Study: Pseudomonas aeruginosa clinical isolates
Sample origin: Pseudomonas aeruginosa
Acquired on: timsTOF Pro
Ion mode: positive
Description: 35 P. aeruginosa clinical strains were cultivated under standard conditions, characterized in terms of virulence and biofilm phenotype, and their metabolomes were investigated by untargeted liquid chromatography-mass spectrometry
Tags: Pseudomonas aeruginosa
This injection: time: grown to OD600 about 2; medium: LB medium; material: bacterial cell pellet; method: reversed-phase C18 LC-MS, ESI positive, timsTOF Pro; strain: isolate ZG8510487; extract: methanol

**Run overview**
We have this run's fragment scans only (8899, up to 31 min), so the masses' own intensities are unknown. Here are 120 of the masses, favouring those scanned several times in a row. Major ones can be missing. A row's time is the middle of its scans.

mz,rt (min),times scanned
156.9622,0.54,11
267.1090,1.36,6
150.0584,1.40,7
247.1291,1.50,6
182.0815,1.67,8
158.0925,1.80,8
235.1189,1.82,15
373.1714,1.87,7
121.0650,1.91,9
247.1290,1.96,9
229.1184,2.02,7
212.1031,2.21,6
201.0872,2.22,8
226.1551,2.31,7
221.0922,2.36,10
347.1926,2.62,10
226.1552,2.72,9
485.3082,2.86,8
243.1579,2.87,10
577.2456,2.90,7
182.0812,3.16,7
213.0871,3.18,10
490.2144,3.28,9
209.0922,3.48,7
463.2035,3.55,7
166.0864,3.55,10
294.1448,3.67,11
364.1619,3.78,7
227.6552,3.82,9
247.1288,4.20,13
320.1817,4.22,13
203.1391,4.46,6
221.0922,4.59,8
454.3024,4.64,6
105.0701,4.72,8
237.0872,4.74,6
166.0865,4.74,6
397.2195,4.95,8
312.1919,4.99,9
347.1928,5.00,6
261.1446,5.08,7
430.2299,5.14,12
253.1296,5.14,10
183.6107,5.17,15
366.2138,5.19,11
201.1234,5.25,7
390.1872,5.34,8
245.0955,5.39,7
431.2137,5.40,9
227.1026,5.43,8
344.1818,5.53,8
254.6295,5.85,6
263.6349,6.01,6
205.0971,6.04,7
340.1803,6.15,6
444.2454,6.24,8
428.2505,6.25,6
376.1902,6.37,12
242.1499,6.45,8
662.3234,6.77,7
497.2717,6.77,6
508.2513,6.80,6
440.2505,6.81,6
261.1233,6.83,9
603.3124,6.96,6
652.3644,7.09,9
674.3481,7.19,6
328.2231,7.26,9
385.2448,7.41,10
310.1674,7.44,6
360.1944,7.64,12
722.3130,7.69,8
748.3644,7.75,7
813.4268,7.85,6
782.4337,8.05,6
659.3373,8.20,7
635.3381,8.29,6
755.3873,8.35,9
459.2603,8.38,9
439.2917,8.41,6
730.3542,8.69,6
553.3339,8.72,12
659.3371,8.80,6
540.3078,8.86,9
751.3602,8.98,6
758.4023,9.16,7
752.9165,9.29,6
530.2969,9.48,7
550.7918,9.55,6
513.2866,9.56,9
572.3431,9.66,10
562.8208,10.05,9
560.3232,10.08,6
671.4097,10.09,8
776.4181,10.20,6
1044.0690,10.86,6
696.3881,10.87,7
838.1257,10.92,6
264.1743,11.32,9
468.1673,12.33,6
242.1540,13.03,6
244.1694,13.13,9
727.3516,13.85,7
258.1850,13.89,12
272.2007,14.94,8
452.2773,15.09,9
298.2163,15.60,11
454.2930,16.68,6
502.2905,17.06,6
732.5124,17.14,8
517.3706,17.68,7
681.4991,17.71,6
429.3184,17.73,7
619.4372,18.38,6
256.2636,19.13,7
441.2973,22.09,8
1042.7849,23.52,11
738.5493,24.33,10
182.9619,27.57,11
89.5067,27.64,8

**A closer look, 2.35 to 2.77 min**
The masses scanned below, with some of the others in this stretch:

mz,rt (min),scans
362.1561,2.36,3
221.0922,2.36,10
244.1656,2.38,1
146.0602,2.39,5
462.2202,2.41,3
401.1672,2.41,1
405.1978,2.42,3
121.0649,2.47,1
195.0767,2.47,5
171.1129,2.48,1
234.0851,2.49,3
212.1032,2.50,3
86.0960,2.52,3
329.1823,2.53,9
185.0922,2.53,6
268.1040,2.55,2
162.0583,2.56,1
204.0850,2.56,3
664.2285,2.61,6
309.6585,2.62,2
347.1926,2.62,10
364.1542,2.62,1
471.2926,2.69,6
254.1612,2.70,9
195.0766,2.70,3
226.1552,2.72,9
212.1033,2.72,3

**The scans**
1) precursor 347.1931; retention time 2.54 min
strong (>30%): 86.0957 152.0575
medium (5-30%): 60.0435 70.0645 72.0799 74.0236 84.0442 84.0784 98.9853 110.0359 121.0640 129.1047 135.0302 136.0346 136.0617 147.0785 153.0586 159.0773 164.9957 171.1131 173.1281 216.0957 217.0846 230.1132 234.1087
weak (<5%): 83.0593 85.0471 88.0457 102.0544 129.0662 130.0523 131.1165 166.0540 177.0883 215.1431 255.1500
Likely formula C14H26N4O6 ([M+H]+, ion C14H27N4O6+). (p = 0.90).
Structure candidates for C14H26N4O6 [M+H]+, most likely first: 15% Ile-Ser-Gln, CCC(C)C(N)C(=O)NC(CO)C(=O)NC(CCC(N)=O)C(=O)O | 85% other
Peak assignments: m/z 70.0645 C4H8N+ | m/z 72.0799 C4H10N+ | m/z 74.0236 C2H4NO2+ | m/z 84.0442 C4H6NO+ | m/z 86.0957 C5H12N+ | m/z 110.0359 C4H4N3O+ | m/z 121.0640 C8H9O+ | m/z 129.0662 C5H9N2O2+ | m/z 135.0302 C5H3N4O+ | m/z 152.0575 C7H8N2O2+• | m/z 159.0773 C6H11N2O3+ loss of C8H16N2O3 | m/z 171.1131 C8H15N2O2+ loss of C6H12N2O4 | m/z 173.1281 C8H17N2O2+ loss of C6H10N2O4 | m/z 230.1132 C9H16N3O4+ loss of C5H11NO2 | m/z 234.1087 C8H16N3O5+ loss of C6H11NO

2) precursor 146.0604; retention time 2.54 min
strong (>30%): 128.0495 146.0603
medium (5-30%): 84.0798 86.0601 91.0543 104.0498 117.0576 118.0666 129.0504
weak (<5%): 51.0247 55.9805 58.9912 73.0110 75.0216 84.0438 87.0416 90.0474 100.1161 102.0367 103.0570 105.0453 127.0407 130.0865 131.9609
Ion formula C9H8NO+; adduct and structure open. A better scan would help confirm this. (p = 0.98).
Peak assignments: m/z 91.0543 C7H7+ loss of C2HNO | m/z 104.0498 C7H6N+ loss of C2H2O | m/z 128.0495 C9H6N+ loss of H2O | m/z 146.0603 C9H8NO+ (precursor)

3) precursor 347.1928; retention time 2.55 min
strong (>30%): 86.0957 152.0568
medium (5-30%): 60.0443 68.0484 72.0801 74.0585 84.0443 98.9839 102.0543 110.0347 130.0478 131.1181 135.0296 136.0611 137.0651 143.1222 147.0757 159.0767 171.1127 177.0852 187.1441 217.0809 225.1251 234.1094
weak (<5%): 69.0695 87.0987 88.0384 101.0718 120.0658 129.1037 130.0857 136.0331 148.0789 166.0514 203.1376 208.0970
Likely formula C14H26N4O6 ([M+H]+, ion C14H27N4O6+). (p = 0.91).
Structure candidates for C14H26N4O6 [M+H]+, most likely first: 15% Ile-Ser-Gln, CCC(C)C(N)C(=O)NC(CO)C(=O)NC(CCC(N)=O)C(=O)O | 85% other
Peak assignments: m/z 60.0443 C2H6NO+ | m/z 72.0801 C4H10N+ | m/z 84.0443 C4H6NO+ | m/z 86.0957 C5H12N+ | m/z 101.0718 C4H9N2O+ | m/z 102.0543 C4H8NO2+ | m/z 110.0347 C4H4N3O+ | m/z 130.0857 C6H12NO2+ | m/z 131.1181 C6H15N2O+ | m/z 136.0611 C4H10NO4+ | m/z 147.0757 C5H11N2O3+ | m/z 159.0767 C6H11N2O3+ loss of C8H16N2O3 | m/z 171.1127 C8H15N2O2+ loss of C6H12N2O4 | m/z 187.1441 C9H19N2O2+ loss of C5H8N2O4 | m/z 208.0970 C11H14NO3+ | m/z 234.1094 C8H16N3O5+ loss of C6H11NO

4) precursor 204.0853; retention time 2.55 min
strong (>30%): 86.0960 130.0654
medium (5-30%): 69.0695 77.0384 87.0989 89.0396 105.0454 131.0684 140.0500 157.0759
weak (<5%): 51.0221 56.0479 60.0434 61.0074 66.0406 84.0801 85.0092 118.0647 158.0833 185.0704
Ion formula probably C11H11N2O2+. What was isolated is the M+1 isotope of that ion.

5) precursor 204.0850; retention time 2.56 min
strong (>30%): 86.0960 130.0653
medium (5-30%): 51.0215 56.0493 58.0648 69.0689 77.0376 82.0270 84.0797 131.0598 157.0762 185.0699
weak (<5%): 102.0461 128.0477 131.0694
Ion formula C11H11N2O2+; adduct and structure open. What was isolated is the M+1 isotope of that ion. (p = 0.90)

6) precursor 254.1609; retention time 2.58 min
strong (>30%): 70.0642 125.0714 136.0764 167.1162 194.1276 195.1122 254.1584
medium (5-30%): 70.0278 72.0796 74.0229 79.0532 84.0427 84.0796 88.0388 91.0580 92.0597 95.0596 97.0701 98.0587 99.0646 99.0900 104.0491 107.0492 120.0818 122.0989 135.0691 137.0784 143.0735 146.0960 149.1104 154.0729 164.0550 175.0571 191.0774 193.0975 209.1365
Likely formula C11H19N5O2 ([M+H]+, ion C11H20N5O2+). (p = 0.75).
Structure candidates for C11H19N5O2 [M+H]+, most likely first: 48% Verpacamide A, NC(N)=NCCCC1NC(=O)C2CCCN2C1=O | 52% other
Peak assignments: m/z 70.0642 C4H8N+ loss of C7H12N4O2 | m/z 74.0229 C2H4NO2+ loss of C9H16N4 | m/z 88.0388 C3H6NO2+ loss of C8H14N4 | m/z 95.0596 C5H7N2+ loss of C6H13N3O2 | m/z 104.0491 C7H6N+ loss of C4H14N4O2 | m/z 107.0492 C7H7O+ loss of C4H13N5O | m/z 120.0818 C8H10N+ loss of C3H10N4O2 | m/z 125.0714 C6H9N2O+ loss of C5H11N3O | m/z 136.0764 C8H10NO+ loss of C3H10N4O | m/z 154.0729 C5H8N5O+ loss of C6H12O | m/z 167.1162 C7H13N5+• | m/z 193.0975 C10H13N2O2+ loss of CH7N3 | m/z 195.1122 C10H15N2O2+ loss of CH5N3 | m/z 254.1584 C11H20N5O2+ (precursor)

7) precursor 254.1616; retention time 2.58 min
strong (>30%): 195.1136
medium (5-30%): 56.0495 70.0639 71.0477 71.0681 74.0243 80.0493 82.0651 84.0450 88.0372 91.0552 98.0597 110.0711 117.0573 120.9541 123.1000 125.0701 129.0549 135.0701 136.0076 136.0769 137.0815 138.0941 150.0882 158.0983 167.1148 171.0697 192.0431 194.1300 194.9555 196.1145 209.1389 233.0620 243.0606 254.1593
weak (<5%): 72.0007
Ion formula probably C11H20N5O2+. (p = 0.58).
Structure candidates for C11H19N5O2 [M+H]+, most likely first: 31% Verpacamide A, NC(N)=NCCCC1NC(=O)C2CCCN2C1=O | 69% other
Peak assignments: m/z 56.0495 C3H6N+ loss of C8H14N4O2 | m/z 74.0243 C2H4NO2+ loss of C9H16N4 | m/z 80.0493 C5H6N+ loss of C6H14N4O2 | m/z 82.0651 C5H8N+ loss of C6H12N4O2 | m/z 84.0450 C4H6NO+ loss of C7H14N4O | m/z 91.0552 C7H7+ loss of C4H13N5O2 | m/z 98.0597 C5H8NO+ loss of C6H12N4O | m/z 110.0711 C5H8N3+ loss of C6H12N2O2 | m/z 137.0815 C6H9N4+ loss of C5H11NO2 | m/z 194.1300 C10H16N3O+ loss of CH4N2O | m/z 195.1136 C10H15N2O2+ loss of CH5N3 | m/z 209.1389 C10H17N4O+ loss of CH3NO | m/z 254.1593 C11H20N5O2+ (precursor)

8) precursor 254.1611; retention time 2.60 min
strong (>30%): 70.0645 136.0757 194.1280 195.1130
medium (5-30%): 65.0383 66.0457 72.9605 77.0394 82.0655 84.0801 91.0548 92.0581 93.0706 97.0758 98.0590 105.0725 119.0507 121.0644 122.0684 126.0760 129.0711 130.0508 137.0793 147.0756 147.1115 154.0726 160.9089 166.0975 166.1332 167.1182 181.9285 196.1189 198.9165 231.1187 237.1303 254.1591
Likely formula C11H19N5O2 ([M+H]+, ion C11H20N5O2+). (p = 0.70).
Structure candidates for C11H19N5O2 [M+H]+, most likely first: 38% Verpacamide A, NC(N)=NCCCC1NC(=O)C2CCCN2C1=O | 62% other
Peak assignments: m/z 65.0383 C5H5+ loss of C6H15N5O2 | m/z 70.0645 C4H8N+ loss of C7H12N4O2 | m/z 77.0394 C6H5+ loss of C5H15N5O2 | m/z 82.0655 C5H8N+ loss of C6H12N4O2 | m/z 84.0801 C5H10N+ loss of C6H10N4O2 | m/z 91.0548 C7H7+ loss of C4H13N5O2 | m/z 93.0706 C7H9+ loss of C4H11N5O2 | m/z 97.0758 C5H9N2+ loss of C6H11N3O2 | m/z 121.0644 C8H9O+ loss of C3H11N5O | m/z 136.0757 C8H10NO+ loss of C3H10N4O | m/z 154.0726 C5H8N5O+ loss of C6H12O | m/z 166.0975 C8H12N3O+ loss of C3H8N2O | m/z 166.1332 C9H16N3+ loss of C2H4N2O2 | m/z 167.1182 C9H15N2O+ loss of C2H5N3O | m/z 194.1280 C10H16N3O+ loss of CH4N2O | m/z 195.1130 C10H15N2O2+ loss of CH5N3 | m/z 254.1591 C11H20N5O2+ (precursor)

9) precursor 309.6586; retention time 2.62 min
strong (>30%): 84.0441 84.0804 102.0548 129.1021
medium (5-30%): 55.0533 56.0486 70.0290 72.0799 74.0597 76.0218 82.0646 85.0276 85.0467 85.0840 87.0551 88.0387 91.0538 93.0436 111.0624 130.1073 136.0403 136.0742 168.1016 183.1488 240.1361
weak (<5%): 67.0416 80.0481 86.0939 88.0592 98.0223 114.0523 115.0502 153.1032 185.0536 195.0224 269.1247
Small ions: 102.0548 C4H8NO2+, 91.0538 C7H7+, 88.0387 C3H6NO2+, 87.0551 C3H7N2O+, 84.0804 C5H10N+, 84.0441 C4H6NO+, 82.0646 C5H8N+, 74.0597 C3H8NO+, 70.0290 C3H4NO+. Possible markers: 84.0804 (lysine or pipecolate immonium), 84.0441 (glutamate or glutamine fragment). No formula scored well. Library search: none.

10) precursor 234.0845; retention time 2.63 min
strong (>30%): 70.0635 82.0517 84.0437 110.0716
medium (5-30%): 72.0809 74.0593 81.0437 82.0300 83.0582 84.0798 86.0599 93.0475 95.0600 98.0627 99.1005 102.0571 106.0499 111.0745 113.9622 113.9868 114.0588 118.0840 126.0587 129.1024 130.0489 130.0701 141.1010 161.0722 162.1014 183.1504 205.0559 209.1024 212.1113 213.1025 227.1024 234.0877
Ion formula C9H13N3NaO3+; adduct and structure open. This ion alone may not settle the call.

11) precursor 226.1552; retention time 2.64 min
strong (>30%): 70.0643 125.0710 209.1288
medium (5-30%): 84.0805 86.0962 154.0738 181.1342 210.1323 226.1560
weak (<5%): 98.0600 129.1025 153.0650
Likely formula C11H19N3O2 ([M+H]+, ion C11H20N3O2+). (p = 0.82).
Peak assignments: m/z 70.0643 C4H8N+ loss of C7H12N2O2 | m/z 84.0805 C5H10N+ loss of C6H10N2O2 | m/z 86.0962 C5H12N+ loss of C6H8N2O2 | m/z 98.0600 C5H8NO+ loss of C6H12N2O | m/z 125.0710 C6H9N2O+ loss of C5H11NO | m/z 181.1342 C10H17N2O+ loss of CH3NO | m/z 209.1288 C11H17N2O2+ loss of NH3 | m/z 226.1560 C11H20N3O2+ (precursor)

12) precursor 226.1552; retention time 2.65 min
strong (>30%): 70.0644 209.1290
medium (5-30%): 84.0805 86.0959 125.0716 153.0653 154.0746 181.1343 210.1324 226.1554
Likely formula C11H19N3O2 ([M+H]+, ion C11H20N3O2+). (p = 0.81). Likely class: Carboxylic acids and derivatives.
Peak assignments: m/z 70.0644 C4H8N+ loss of C7H12N2O2 | m/z 84.0805 C5H10N+ loss of C6H10N2O2 | m/z 86.0959 C5H12N+ loss of C6H8N2O2 | m/z 125.0716 C6H9N2O+ loss of C5H11NO | m/z 153.0653 C7H9N2O2+ loss of C4H11N | m/z 181.1343 C10H17N2O+ loss of CH3NO | m/z 209.1290 C11H17N2O2+ loss of NH3 | m/z 226.1554 C11H20N3O2+ (precursor)

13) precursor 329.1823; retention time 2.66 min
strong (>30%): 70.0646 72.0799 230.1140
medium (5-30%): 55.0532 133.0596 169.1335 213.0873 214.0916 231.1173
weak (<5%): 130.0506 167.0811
Tentatively Val-Pro-Asn, CC(C)C(N)C(=O)N1CCCC1C(=O)NC(CC(N)=O)C(=O)O or a related isomer (C14H24N4O5, [M+H]+). (p = 0.51).
Peak assignments: m/z 70.0646 C4H8N+ | m/z 72.0799 C4H10N+ | m/z 167.0811 C8H11N2O2+ loss of C6H14N2O3 | m/z 169.1335 C9H17N2O+ loss of C5H8N2O4 | m/z 213.0873 C9H13N2O4+ loss of C5H12N2O | m/z 230.1140 C9H16N3O4+ loss of C5H9NO

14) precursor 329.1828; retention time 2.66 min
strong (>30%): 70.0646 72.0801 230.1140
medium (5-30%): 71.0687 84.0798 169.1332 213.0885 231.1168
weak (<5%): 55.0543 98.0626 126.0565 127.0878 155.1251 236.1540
Tentatively Val-Pro-Asn, CC(C)C(N)C(=O)N1CCCC1C(=O)NC(CC(N)=O)C(=O)O or a related isomer (C14H24N4O5, [M+H]+). (p = 0.51).
Peak assignments: m/z 70.0646 C4H8N+ | m/z 72.0801 C4H10N+ | m/z 169.1332 C9H17N2O+ loss of C5H8N2O4 | m/z 230.1140 C9H16N3O4+ loss of C5H9NO

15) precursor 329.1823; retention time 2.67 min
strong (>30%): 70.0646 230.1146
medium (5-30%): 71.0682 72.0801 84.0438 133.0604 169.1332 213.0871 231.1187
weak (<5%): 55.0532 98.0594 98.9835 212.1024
Tentatively Val-Pro-Asn, CC(C)C(N)C(=O)N1CCCC1C(=O)NC(CC(N)=O)C(=O)O or a related isomer (C14H24N4O5, [M+H]+). (p = 0.50).
Peak assignments: m/z 70.0646 C4H8N+ | m/z 72.0801 C4H10N+ | m/z 84.0438 C4H6NO+ | m/z 98.0594 C5H8NO+ | m/z 133.0604 C4H9N2O3+ loss of C10H16N2O2 | m/z 169.1332 C9H17N2O+ loss of C5H8N2O4 | m/z 212.1024 C9H14N3O3+ loss of C5H11NO2 | m/z 213.0871 C9H13N2O4+ loss of C5H12N2O | m/z 230.1146 C9H16N3O4+ loss of C5H9NO

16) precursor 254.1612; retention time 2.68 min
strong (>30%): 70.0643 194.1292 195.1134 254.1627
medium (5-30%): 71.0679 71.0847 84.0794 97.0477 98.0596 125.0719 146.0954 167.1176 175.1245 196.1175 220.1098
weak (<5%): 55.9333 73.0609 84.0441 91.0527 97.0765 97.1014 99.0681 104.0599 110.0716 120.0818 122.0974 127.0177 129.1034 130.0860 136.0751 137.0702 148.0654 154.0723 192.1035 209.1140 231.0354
Likely formula C11H19N5O2 ([M+H]+, ion C11H20N5O2+). A better scan would help confirm this. (p = 0.70).
Structure candidates for C11H19N5O2 [M+H]+, most likely first: 27% Verpacamide A, NC(N)=NCCCC1NC(=O)C2CCCN2C1=O | 73% other
Peak assignments: m/z 70.0643 C4H8N+ loss of C7H12N4O2 | m/z 71.0847 C5H11+ loss of C6H9N5O2 | m/z 97.0765 C5H9N2+ loss of C6H11N3O2 | m/z 97.1014 C7H13+ loss of C4H7N5O2 | m/z 98.0596 C5H8NO+ loss of C6H12N4O | m/z 110.0716 C5H8N3+ loss of C6H12N2O2 | m/z 125.0719 C6H9N2O+ loss of C5H11N3O | m/z 130.0860 C6H12NO2+ loss of C5H8N4 | m/z 154.0723 C5H8N5O+ loss of C6H12O | m/z 167.1176 C9H15N2O+ loss of C2H5N3O | m/z 194.1292 C10H16N3O+ loss of CH4N2O | m/z 195.1134 C10H15N2O2+ loss of CH5N3 | m/z 254.1627 C11H20N5O2+ (precursor)

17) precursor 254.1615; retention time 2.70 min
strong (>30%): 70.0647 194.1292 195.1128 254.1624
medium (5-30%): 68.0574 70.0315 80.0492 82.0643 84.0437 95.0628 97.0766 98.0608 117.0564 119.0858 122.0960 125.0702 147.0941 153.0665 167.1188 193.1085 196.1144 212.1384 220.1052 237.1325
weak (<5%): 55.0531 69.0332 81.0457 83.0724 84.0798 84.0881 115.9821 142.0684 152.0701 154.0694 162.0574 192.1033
Tentatively Verpacamide A, NC(N)=NCCCC1NC(=O)C2CCCN2C1=O or a related isomer (C11H19N5O2, [M+H]+). (p = 0.50).
Peak assignments: m/z 69.0332 C4H5O+ loss of C7H15N5O | m/z 70.0647 C4H8N+ loss of C7H12N4O2 | m/z 80.0492 C5H6N+ loss of C6H14N4O2 | m/z 82.0643 C5H8N+ loss of C6H12N4O2 | m/z 84.0437 C4H6NO+ loss of C7H14N4O | m/z 97.0766 C5H9N2+ loss of C6H11N3O2 | m/z 98.0608 C5H8NO+ loss of C6H12N4O | m/z 122.0960 C8H12N+ loss of C3H8N4O2 | m/z 125.0702 C6H9N2O+ loss of C5H11N3O | m/z 152.0701 C8H10NO2+ loss of C3H10N4 | m/z 153.0665 C7H9N2O2+ loss of C4H11N3 | m/z 167.1188 C9H15N2O+ loss of C2H5N3O | m/z 193.1085 C9H13N4O+ loss of C2H7NO | m/z 194.1292 C10H16N3O+ loss of CH4N2O | m/z 195.1128 C10H15N2O2+ loss of CH5N3 | m/z 254.1624 C11H20N5O2+ (precursor)

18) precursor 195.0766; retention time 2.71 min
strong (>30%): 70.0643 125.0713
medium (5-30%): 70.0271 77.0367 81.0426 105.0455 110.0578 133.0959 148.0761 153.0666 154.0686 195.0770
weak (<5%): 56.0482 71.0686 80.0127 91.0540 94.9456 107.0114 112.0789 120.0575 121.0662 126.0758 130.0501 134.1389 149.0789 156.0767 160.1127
Tentatively O=C(O)CC1NC(=O)C2CCCN2C1=O or a related isomer (C9H12N2O4, [M+H-H2O]+). A better scan would help confirm this. (p = 0.55).
Peak assignments: m/z 70.0643 C4H8N+ loss of C5H3NO3 | m/z 80.0127 C4H2NO+ loss of C5H9NO2 | m/z 91.0540 C7H7+ loss of C2H4N2O3 | m/z 105.0455 C6H5N2+ loss of C3H6O3 | m/z 125.0713 C6H9N2O+ loss of C3H2O2 | m/z 130.0501 C5H8NO3+ loss of C4H3N | m/z 153.0666 C7H9N2O2+ loss of C2H2O | m/z 195.0770 C9H11N2O3+ (precursor)

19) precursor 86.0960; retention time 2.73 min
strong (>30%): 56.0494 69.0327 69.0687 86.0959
Ion formula C5H12N+; adduct and structure open. A better scan would help confirm this.

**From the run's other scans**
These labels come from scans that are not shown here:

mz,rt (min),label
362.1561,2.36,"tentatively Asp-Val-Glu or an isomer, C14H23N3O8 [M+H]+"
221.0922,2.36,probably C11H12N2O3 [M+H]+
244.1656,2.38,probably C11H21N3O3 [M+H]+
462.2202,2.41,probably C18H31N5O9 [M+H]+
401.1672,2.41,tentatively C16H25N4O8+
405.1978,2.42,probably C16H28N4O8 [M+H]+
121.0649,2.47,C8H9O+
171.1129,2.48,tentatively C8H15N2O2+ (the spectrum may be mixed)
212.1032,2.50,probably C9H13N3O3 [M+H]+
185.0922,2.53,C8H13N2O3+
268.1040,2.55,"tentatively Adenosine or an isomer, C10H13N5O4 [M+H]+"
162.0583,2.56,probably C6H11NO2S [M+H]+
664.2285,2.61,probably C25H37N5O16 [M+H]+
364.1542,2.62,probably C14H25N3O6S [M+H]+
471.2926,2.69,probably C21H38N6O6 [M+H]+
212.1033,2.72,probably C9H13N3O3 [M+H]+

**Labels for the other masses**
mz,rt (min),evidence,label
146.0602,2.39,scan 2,probably C9H8NO+
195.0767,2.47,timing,probably [M+H-NH3]+ of the molecule that gives 212.1032 (C9H13N3O3)
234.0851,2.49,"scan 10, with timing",probably [M+Na]+ of the molecule that gives 212.1032 (C9H13N3O3)
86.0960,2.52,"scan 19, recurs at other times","probably C5H12N+ (perhaps background, or a peak's tail)"
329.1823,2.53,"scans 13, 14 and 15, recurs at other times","tentatively Val-Pro-Asn or an isomer, C14H24N4O5 [M+H]+ (perhaps background, or a peak's tail)"
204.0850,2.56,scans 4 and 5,perhaps an isotope peak of C11H11N2O2+
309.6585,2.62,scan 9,no label
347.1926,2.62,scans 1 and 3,probably C14H26N4O6 [M+H]+
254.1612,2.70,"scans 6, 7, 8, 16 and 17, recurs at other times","tentatively Verpacamide A or an isomer, C11H19N5O2 [M+H]+ (perhaps background, or a peak's tail)"
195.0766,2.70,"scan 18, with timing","tentatively O=C(O)CC1NC(=O)C2CCCN2C1=O or an isomer, C9H12N2O4 [M+H-H2O]+, though it may just be [M+H-NH3]+ of the molecule that gives 212.1033 (C9H13N3O3)"
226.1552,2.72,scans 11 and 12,probably C11H19N3O2 [M+H]+

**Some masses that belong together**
- At 2.50 min, 3 masses probably come from one molecule, C9H13N3O3: 212.1032 [M+H]+, 234.0851 [M+Na]+ and 195.0767 [M+H-NH3]+.